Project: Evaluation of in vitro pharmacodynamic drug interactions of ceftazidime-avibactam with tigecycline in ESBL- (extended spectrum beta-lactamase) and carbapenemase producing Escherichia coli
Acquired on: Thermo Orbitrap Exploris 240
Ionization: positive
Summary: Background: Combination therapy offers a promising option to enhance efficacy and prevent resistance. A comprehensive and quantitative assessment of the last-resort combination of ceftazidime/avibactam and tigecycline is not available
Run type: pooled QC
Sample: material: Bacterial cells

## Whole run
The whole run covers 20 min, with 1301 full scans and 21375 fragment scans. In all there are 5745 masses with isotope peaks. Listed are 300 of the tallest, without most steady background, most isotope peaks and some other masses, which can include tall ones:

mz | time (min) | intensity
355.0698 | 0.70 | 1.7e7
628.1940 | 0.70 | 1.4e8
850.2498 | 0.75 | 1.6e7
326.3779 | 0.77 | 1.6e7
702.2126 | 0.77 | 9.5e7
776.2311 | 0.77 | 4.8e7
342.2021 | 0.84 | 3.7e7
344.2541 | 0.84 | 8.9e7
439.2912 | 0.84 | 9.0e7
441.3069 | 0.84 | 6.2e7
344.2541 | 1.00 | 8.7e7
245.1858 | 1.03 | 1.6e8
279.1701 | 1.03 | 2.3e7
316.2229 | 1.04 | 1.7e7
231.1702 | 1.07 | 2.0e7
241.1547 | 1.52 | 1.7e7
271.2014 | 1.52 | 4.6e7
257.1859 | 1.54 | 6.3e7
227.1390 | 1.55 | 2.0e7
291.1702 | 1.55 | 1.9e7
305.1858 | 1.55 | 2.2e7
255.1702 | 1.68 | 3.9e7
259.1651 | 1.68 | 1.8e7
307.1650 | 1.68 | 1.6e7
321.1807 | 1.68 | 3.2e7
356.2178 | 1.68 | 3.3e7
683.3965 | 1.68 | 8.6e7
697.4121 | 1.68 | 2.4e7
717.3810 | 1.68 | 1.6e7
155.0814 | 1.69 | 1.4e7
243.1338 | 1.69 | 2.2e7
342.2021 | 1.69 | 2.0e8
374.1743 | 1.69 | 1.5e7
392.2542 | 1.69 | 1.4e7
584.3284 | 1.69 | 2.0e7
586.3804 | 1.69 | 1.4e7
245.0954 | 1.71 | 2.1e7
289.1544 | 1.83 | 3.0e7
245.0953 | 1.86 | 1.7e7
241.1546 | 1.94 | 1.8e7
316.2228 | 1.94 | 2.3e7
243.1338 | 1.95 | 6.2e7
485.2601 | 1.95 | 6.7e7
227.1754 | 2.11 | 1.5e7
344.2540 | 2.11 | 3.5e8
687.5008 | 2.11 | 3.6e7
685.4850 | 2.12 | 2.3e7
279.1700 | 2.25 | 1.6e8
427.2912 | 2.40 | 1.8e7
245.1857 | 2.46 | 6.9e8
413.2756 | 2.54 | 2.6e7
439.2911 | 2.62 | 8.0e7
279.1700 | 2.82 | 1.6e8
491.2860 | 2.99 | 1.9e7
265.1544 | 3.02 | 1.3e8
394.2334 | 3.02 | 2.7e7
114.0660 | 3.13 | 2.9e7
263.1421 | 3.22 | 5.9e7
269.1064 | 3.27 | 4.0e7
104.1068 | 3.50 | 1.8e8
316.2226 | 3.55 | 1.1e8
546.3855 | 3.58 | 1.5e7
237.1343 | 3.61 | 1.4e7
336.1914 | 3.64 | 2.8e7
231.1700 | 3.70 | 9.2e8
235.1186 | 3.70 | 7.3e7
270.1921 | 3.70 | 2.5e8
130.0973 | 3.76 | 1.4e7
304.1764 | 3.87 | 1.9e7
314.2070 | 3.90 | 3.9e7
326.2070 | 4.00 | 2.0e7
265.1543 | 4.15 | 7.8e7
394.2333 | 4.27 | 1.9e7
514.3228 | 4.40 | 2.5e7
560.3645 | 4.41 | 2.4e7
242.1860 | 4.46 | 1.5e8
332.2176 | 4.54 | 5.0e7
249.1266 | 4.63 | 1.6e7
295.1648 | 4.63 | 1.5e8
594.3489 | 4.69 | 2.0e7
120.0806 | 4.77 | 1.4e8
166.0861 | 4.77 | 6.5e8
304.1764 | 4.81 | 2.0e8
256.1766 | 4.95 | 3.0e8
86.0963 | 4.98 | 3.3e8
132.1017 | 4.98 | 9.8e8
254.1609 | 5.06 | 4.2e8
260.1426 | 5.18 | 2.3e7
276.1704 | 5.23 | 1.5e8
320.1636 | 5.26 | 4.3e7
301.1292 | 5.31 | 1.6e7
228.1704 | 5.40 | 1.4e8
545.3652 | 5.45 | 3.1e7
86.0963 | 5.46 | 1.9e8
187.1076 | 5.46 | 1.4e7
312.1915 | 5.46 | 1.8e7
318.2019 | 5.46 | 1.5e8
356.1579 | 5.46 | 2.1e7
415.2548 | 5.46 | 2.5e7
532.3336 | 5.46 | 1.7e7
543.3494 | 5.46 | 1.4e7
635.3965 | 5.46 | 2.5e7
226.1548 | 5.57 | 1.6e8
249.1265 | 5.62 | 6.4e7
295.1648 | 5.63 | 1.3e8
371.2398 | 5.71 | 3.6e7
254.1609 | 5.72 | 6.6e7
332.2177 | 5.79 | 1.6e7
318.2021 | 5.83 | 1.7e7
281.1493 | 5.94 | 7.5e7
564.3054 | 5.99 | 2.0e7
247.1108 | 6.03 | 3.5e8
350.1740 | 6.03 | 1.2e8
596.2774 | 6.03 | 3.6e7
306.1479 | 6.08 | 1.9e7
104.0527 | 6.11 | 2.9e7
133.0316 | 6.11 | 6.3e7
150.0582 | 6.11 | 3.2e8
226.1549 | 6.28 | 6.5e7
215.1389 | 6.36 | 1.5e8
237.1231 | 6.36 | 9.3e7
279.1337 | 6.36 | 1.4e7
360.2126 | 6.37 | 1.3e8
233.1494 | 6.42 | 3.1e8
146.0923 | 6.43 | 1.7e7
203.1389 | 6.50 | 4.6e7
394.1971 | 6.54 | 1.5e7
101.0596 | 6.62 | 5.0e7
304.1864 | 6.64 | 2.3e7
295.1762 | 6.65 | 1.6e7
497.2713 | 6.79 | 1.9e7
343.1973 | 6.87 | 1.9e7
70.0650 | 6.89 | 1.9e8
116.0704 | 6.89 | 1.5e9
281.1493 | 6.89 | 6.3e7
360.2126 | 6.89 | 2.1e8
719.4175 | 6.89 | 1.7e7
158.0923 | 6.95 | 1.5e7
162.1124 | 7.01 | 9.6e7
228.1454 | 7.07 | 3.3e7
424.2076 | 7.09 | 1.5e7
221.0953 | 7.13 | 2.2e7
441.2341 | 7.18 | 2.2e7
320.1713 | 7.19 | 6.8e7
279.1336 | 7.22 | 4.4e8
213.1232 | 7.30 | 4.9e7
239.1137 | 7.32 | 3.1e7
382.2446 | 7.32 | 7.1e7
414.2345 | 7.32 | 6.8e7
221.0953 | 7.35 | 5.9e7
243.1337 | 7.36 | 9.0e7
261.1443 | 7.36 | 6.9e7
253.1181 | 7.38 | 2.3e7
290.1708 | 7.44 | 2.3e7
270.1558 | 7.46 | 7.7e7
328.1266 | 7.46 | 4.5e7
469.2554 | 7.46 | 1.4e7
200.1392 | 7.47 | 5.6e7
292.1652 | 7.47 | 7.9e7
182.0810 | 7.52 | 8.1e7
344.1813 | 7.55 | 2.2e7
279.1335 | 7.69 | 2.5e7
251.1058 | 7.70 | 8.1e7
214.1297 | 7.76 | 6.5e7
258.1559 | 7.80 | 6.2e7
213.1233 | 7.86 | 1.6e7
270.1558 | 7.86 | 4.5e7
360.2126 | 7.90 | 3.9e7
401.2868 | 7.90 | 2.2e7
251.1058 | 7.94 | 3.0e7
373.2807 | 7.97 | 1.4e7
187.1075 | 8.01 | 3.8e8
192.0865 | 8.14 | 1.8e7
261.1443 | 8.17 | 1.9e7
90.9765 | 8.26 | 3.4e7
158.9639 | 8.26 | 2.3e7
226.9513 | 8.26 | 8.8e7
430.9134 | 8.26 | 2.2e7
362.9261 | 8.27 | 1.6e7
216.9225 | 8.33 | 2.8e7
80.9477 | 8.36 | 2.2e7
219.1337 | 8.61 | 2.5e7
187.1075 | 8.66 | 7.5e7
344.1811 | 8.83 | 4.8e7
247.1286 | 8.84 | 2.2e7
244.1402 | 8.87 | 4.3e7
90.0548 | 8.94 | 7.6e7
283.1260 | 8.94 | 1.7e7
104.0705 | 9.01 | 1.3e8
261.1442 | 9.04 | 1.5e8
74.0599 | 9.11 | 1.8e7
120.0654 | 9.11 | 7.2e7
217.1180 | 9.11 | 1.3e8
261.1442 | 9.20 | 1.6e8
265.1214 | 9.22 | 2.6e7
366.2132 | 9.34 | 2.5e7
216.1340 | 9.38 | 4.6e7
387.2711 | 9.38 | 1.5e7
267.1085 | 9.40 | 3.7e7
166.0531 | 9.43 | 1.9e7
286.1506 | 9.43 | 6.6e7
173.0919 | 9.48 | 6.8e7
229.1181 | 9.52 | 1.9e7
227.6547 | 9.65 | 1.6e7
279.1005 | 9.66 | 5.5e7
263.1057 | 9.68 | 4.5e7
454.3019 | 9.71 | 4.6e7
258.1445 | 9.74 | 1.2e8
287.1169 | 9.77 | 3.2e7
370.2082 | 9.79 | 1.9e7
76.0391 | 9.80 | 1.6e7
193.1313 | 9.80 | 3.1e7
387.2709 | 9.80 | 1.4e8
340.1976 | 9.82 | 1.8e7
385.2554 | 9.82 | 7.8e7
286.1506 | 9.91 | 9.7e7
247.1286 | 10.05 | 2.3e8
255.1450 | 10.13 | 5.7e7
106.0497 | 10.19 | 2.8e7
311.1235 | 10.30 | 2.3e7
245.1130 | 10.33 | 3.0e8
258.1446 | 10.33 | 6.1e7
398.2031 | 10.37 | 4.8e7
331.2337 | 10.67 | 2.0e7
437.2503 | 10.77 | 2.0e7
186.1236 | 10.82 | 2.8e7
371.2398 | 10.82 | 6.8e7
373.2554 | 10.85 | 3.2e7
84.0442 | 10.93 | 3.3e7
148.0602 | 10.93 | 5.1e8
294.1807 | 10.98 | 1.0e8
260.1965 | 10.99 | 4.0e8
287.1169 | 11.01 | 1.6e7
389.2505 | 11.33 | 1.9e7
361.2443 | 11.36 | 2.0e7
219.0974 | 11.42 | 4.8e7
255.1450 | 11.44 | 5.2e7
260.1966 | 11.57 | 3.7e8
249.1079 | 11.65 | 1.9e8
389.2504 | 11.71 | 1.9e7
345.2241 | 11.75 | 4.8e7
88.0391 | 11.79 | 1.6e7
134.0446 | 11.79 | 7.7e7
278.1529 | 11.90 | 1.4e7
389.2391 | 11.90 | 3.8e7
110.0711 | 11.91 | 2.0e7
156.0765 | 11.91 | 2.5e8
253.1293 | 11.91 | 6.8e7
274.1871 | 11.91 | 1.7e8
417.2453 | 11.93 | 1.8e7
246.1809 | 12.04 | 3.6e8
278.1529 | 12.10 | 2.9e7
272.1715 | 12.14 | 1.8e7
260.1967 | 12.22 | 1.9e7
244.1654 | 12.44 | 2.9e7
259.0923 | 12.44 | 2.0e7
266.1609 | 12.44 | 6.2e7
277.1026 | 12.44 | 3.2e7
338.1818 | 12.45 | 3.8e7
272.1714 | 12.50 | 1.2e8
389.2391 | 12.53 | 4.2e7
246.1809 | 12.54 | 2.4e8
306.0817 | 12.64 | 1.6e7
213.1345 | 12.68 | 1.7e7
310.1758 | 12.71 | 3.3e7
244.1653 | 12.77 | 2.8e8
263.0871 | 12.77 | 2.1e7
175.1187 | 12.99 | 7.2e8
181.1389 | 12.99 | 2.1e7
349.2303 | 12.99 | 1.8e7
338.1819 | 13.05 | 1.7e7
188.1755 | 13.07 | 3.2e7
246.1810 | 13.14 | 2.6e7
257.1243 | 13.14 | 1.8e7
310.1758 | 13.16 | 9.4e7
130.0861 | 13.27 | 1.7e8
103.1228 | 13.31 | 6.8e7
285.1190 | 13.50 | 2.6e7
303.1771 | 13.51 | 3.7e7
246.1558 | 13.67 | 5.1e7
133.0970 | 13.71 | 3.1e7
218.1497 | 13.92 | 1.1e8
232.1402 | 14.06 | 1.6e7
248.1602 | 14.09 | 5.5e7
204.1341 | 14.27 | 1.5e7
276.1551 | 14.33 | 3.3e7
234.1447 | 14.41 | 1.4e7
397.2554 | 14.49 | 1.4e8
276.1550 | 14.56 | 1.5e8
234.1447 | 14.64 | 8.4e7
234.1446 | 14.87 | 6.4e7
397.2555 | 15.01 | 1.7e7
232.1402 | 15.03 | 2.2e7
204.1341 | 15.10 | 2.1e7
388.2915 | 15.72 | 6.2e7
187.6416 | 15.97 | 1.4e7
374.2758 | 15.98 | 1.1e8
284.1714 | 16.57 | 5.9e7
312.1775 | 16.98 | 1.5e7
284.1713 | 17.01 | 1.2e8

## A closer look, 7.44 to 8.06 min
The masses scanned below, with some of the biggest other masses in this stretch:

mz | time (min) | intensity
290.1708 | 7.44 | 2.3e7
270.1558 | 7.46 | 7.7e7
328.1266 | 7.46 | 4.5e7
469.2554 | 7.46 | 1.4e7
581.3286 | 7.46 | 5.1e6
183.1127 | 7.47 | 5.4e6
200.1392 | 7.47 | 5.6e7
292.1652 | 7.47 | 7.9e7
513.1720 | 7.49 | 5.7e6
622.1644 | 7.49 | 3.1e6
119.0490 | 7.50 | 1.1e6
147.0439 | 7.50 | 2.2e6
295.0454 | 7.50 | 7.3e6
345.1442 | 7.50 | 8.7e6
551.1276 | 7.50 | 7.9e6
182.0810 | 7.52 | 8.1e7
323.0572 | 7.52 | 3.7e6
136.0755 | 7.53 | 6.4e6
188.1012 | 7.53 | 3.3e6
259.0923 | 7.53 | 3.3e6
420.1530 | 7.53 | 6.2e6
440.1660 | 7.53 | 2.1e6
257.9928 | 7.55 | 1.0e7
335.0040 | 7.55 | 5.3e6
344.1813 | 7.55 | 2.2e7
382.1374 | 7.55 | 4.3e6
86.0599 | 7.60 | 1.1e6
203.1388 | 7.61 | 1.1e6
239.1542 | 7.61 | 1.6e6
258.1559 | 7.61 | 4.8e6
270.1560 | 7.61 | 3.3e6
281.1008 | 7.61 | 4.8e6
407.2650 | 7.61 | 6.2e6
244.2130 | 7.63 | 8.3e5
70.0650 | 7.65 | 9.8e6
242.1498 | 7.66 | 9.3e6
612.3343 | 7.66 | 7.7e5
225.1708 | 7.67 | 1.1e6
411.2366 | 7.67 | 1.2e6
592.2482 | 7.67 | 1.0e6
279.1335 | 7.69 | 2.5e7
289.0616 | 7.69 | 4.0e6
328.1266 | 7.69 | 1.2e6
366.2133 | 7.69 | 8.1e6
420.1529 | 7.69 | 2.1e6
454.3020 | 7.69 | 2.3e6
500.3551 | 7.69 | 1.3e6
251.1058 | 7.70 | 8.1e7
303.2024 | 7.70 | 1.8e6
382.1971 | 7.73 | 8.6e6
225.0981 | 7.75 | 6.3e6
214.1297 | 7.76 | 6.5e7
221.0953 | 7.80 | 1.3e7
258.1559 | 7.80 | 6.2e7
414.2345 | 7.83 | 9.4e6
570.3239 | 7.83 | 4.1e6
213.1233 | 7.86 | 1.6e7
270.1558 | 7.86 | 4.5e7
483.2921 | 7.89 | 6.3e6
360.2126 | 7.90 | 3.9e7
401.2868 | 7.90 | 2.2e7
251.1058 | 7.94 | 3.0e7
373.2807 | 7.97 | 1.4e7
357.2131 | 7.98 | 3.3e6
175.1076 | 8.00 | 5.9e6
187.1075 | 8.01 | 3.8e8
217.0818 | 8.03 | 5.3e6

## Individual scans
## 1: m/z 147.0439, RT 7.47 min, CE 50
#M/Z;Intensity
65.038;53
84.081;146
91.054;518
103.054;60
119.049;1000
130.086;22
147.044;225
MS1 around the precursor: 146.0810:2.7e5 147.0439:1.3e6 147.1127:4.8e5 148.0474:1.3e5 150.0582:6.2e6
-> Formula only (level 4): ion C9H7O2+; adduct uncertain.

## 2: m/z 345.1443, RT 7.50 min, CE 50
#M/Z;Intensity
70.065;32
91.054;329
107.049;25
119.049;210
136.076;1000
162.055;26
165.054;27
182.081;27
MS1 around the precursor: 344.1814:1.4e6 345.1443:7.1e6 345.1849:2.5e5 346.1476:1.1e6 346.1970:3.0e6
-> Fragments: 136.076 C8H10NO+, 91.054 C7H7+. Putatively Tyr-Tyr (C18H20N2O5, [M+H]+): NC(Cc1ccc(O)cc1)C(=O)NC(Cc1ccc(O)cc1)C(=O)O. Belongs to Carboxylic acids and derivatives.

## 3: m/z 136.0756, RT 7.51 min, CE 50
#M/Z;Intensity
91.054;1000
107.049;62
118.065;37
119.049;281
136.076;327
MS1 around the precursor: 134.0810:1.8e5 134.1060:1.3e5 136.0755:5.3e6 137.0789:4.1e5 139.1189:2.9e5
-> Peaks explained: 119.049 C8H7O+, 107.049 C7H7O+, 91.054 C7H7+. The ion is C8H10NO+. May be an in-source fragment.

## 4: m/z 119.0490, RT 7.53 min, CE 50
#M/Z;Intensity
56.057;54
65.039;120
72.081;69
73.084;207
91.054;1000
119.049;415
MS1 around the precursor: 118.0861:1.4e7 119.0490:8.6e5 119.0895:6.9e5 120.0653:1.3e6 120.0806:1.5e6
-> Appears at about the same time as scan 2, which has this ion among its fragments, so it may be a piece broken off in the ion source. From this scan alone: Peaks explained: 91.054 C7H7+, 65.039 C5H5+. The ion is C8H7O+.

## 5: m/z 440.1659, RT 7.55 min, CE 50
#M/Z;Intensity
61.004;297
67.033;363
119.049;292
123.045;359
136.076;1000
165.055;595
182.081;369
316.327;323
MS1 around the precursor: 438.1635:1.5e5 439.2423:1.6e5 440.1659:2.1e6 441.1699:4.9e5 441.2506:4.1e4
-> Likely formula C19H25N3O9 ([M+H]+, ion C19H26N3O9+). Class: Carboxylic acids and derivatives.

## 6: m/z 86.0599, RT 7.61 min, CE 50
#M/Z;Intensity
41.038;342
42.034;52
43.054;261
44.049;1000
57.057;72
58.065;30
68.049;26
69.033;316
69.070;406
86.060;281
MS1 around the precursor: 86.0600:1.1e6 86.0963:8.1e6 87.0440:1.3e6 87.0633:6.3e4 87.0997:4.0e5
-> Fragments: 44.049 C2H6N+, 41.038 C3H5+. The ion is C4H8NO+.

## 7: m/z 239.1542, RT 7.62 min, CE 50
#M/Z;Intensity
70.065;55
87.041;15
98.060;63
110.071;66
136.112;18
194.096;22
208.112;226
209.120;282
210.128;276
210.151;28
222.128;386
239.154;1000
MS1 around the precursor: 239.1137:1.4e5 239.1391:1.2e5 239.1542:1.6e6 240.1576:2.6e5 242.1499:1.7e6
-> The ion is C16H19N2+.

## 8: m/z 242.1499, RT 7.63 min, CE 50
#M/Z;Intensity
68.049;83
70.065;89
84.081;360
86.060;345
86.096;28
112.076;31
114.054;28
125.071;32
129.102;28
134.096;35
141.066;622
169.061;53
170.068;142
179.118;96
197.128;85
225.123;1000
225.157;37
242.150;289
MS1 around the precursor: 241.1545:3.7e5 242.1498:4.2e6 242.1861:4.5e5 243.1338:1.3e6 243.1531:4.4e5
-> Assigned product ions: 225.123 C11H17N2O3+, 141.066 C6H9N2O2+, 86.060 C4H8NO+, 84.081 C5H10N+. The ion is C11H20N3O3+. Class: Carboxylic acids and derivatives. May be an in-source fragment.

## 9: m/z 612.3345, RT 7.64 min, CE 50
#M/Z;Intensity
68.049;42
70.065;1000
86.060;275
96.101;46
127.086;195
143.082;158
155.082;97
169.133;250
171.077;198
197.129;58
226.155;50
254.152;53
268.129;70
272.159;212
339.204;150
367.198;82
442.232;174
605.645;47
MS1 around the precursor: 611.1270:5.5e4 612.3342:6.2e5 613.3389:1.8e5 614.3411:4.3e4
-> Likely formula C27H45N7O9 ([M+H]+, ion C27H46N7O9+). Class: Polypeptides.

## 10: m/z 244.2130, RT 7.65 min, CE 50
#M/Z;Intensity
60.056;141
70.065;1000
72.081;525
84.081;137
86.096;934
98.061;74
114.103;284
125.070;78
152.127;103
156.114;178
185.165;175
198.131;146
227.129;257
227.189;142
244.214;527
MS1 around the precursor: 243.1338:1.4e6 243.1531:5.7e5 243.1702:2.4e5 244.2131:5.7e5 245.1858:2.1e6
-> Likely formula C11H25N5O ([M+H]+, ion C11H26N5O+).
Ranked candidates for C11H25N5O [M+H]+: CC(C)CC(N)C(=O)NCCCCNC(=N)N (in silico) 7%; CCC(C)C(N)C(=O)NCCCCNC(=N)N (in silico) 6%; not listed 87%

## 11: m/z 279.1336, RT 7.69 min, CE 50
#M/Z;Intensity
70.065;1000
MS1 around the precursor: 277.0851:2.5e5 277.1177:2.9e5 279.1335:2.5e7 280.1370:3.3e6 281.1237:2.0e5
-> [M+H]+ of C14H18N2O4; probably prolyltyrosine, O=C(O)C(Cc1ccc(O)cc1)NC(=O)C1CCCN1 or a near isomer. Class: Carboxylic acids and derivatives.

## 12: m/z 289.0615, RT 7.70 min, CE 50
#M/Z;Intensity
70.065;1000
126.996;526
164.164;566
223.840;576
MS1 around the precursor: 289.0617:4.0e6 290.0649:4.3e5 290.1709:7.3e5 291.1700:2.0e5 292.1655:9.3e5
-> [M+K]+ of C9H18N2O4S; a weak lead is Thr-Met, CSCCC(NC(=O)C(N)C(C)O)C(=O)O or something close to it. Class: Carboxylic acids and derivatives. Another ion of the same compound would help confirm this.

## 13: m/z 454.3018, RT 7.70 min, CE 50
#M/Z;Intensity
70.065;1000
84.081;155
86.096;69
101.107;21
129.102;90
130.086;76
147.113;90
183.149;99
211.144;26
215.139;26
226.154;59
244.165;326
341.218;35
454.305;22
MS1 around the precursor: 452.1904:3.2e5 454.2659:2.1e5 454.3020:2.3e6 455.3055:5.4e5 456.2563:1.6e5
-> Assigned product ions: 244.165 C11H22N3O3+, 183.149 C10H19N2O+, 147.113 C6H15N2O2+, 129.102 C6H13N2O+, 84.081 C5H10N+, 70.065 C4H8N+. Likely formula C22H39N5O5 ([M+H]+, ion C22H40N5O5+). Class: Polypeptides.
Ranked candidates for C22H39N5O5 [M+H]+: CCC(C)C(N)C(=O)N1CCCC1C(=O)N1CCCC1C(=O)NC(CCCCN)C(=O)O (in silico) 20%; not listed 80%

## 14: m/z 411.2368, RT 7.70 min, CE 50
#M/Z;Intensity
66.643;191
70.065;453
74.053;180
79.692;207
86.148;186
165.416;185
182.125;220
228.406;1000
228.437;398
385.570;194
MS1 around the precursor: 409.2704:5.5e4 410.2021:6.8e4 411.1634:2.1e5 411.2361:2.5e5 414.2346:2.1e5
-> The ion is C18H36KN4O4+. Another ion of the same compound would help confirm this. Much of the strong signal is not assigned to this ion.

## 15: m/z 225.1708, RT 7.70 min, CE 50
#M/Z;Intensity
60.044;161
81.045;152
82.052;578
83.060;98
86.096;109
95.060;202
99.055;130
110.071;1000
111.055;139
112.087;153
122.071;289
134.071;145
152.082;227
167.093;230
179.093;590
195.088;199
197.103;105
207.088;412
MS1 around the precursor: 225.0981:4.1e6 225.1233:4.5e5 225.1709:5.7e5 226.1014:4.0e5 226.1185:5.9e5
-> Ion formula probably C11H21N4O+. May be an in-source fragment. The spectrum may be mixed.

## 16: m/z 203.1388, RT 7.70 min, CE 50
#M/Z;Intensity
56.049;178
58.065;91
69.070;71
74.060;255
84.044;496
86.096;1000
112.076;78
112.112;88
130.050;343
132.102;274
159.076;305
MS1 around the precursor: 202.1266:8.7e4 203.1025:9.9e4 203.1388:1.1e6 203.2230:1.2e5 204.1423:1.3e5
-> Likely formula C9H18N2O3 ([M+H]+, ion C9H19N2O3+). Class: Carboxylic acids and derivatives.

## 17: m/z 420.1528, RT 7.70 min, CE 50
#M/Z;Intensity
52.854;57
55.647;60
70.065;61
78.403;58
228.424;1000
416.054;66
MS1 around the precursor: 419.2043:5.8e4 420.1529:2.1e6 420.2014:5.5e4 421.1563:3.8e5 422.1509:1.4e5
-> The ion is C18H27KN3O6+. Another ion of the same compound would help confirm this. Much of the strong signal is not assigned to this ion.

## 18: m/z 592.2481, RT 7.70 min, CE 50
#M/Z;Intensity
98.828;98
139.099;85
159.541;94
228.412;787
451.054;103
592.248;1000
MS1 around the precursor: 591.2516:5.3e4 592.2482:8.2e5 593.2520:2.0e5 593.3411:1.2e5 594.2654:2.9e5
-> The ion is C24H39KN7O8+. Another ion of the same compound would help confirm this.

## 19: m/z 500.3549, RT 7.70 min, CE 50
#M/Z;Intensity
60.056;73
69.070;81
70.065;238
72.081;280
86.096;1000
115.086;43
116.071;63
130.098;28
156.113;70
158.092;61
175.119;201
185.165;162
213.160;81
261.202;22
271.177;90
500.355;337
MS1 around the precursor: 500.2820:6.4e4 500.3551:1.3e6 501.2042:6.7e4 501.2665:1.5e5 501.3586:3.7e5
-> The ion is C23H46N7O5+. Class: Polypeptides.

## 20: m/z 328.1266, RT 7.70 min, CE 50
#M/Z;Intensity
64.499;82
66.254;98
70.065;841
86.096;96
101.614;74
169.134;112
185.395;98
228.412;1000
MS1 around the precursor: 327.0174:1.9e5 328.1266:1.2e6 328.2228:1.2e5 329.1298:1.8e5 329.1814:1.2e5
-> The ion is C12H23KN3O5+. Another ion of the same compound would help confirm this. Much of the strong signal is not assigned to this ion.

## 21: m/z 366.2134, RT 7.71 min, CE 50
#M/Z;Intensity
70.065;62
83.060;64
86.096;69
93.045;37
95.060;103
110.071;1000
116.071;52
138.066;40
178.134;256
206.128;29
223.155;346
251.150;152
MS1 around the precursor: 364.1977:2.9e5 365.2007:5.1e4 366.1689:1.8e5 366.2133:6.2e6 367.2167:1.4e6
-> Likely formula C17H27N5O4 ([M+H]+, ion C17H28N5O4+). Class: Carboxylic acids and derivatives.
Ranked candidates for C17H27N5O4 [M+H]+: CC(C)CC(NC(=O)C(N)Cc1cnc[nH]1)C(=O)N1CCCC1C(=O)O 44%; CCC(C)C(NC(=O)C(N)Cc1cnc[nH]1)C(=O)N1CCCC1C(=O)O 16%; not listed 40%

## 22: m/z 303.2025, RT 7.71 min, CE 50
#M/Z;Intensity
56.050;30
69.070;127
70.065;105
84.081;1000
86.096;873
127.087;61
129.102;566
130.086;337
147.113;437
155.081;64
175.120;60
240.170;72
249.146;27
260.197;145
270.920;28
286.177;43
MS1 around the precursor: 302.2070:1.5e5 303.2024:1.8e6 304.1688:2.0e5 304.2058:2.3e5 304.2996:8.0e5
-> Peaks explained: 129.102 C6H13N2O+, 86.096 C5H12N+, 84.081 C5H10N+. Level 3: related to the [M+H]+ ion of Lysylvaline, CC(C)C(NC(=O)C(N)CCCCN)C(=O)O, with +C2H3NO (+57.0215 Da). (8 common, 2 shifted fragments) So [M+H]+ of C13H26N4O4. The scaffold is a hypothesis.

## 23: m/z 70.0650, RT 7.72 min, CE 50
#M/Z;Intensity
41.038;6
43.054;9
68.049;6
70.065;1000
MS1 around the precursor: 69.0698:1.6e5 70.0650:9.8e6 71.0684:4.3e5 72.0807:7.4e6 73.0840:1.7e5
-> The ion is C4H8N+.

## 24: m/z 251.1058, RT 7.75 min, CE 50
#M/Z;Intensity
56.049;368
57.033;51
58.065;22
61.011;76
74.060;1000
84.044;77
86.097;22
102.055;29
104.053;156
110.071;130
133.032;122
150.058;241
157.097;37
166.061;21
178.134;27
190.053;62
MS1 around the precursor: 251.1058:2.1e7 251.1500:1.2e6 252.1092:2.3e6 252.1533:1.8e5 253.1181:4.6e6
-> Appears at about the same time as scan 12, and the two masses fit one molecule, C9H18N2O4S, as [M+K]+ there and [M+H]+ here. Assigned product ions: 74.060 C3H8NO+, 56.049 C3H6N+. C9H18N2O4S, [M+H]+: Thr-Met or an isomer (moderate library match). CSCCC(NC(=O)C(N)C(C)O)C(=O)O. Class: Organic acids and derivatives / Carboxylic acids and derivatives.

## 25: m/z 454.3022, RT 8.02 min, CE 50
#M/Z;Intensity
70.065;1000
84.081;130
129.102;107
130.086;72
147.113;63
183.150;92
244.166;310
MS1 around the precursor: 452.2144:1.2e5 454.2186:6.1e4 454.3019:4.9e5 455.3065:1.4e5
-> Peaks explained: 244.166 C11H22N3O3+, 129.102 C6H13N2O+, 84.081 C5H10N+, 70.065 C4H8N+. The ion is C22H40N5O5+. Class: Polypeptides.

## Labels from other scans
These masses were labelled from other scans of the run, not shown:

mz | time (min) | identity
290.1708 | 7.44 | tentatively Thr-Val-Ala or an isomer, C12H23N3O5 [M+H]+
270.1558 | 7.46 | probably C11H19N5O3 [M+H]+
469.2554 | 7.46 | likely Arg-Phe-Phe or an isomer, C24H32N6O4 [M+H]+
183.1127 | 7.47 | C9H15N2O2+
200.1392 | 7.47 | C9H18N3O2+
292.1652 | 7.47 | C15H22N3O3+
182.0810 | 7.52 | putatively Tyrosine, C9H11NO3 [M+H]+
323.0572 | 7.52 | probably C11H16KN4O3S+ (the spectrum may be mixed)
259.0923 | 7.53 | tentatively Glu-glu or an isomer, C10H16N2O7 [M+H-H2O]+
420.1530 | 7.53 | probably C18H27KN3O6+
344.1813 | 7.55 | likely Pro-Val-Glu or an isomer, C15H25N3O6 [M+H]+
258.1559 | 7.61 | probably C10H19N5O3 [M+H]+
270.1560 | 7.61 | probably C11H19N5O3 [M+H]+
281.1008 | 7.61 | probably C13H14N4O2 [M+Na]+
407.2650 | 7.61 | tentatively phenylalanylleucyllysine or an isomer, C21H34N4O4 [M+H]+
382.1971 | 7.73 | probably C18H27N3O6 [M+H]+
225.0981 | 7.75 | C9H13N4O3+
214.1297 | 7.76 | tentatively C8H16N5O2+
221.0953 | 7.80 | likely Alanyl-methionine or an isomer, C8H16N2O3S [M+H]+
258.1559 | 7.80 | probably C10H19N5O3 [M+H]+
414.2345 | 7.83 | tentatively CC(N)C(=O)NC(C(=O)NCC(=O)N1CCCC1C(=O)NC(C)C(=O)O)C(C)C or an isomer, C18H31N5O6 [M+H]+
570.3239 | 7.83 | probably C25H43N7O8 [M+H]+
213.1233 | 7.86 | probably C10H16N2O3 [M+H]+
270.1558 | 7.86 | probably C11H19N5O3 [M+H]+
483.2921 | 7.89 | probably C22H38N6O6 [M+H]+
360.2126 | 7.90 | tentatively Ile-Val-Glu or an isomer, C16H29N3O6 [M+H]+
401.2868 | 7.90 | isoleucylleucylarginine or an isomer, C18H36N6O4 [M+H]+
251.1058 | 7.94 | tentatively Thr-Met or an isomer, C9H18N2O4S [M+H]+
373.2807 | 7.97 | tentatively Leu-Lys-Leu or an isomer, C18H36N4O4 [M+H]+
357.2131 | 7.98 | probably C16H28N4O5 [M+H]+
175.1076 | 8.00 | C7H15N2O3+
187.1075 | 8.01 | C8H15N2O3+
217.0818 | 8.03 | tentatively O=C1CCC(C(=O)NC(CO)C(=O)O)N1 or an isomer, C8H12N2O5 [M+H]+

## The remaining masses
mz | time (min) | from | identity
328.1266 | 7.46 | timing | probably [M+K]+ of the molecule that gives 290.1708 (tentatively Thr-Val-Ala or an isomer)
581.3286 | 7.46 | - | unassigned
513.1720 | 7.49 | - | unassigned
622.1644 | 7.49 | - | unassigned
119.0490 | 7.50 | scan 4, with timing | C8H7O+, probably an in-source fragment of the molecule that gives 345.1442 (putatively Tyr-Tyr)
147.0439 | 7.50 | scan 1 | C9H7O2+
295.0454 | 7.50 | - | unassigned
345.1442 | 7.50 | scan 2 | putatively Tyr-Tyr, C18H20N2O5 [M+H]+
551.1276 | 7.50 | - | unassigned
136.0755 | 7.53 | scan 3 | C8H10NO+
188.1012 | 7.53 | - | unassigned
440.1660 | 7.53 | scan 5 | probably C19H25N3O9 [M+H]+
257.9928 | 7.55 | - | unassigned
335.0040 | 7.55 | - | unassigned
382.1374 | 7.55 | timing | probably [M+K]+ of the molecule that gives 344.1813 (likely Pro-Val-Glu or an isomer)
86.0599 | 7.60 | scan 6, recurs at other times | C4H8NO+ (perhaps background, or a peak's tail)
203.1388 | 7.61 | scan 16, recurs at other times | probably C9H18N2O3 [M+H]+ (perhaps background, or a peak's tail)
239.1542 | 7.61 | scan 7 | C16H19N2+
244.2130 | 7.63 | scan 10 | probably C11H25N5O [M+H]+
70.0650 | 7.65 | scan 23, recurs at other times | C4H8N+ (perhaps background, or a peak's tail)
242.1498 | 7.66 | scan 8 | C11H20N3O3+
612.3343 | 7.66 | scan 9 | probably C27H45N7O9 [M+H]+
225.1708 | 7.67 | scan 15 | tentatively C11H21N4O+ (the spectrum may be mixed)
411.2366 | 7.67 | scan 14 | probably C18H36KN4O4+ (the spectrum may be mixed)
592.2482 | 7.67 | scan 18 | probably C24H39KN7O8+
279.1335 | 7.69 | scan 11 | likely prolyltyrosine or an isomer, C14H18N2O4 [M+H]+
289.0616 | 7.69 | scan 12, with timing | probably [M+K]+ of the molecule that gives 251.1058 (tentatively Thr-Met or an isomer)
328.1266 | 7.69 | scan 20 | probably C12H23KN3O5+ (the spectrum may be mixed)
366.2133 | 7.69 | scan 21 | probably C17H27N5O4 [M+H]+
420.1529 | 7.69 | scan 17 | probably C18H27KN3O6+ (the spectrum may be mixed)
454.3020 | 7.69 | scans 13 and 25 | probably C22H39N5O5 [M+H]+
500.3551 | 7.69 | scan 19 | C23H46N7O5+
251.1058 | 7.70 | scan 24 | tentatively Thr-Met or an isomer, C9H18N2O4S [M+H]+
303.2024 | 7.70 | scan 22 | probably C13H26N4O4 [M+H]+

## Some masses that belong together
- At 7.44 min, 2 masses probably come from one molecule, tentatively Thr-Val-Ala or an isomer (C12H23N3O5): 290.1708 [M+H]+ and 328.1266 [M+K]+.
- At 7.50 min, 2 masses probably come from one molecule, putatively Tyr-Tyr (C18H20N2O5): 345.1442 [M+H]+ and 119.0490 fragment.
- At 7.55 min, 2 masses probably come from one molecule, likely Pro-Val-Glu or an isomer (C15H25N3O6): 344.1813 [M+H]+ and 382.1374 [M+K]+.
- At 7.70 min, 2 masses probably come from one molecule, tentatively Thr-Met or an isomer (C9H18N2O4S): 251.1058 [M+H]+ and 289.0616 [M+K]+.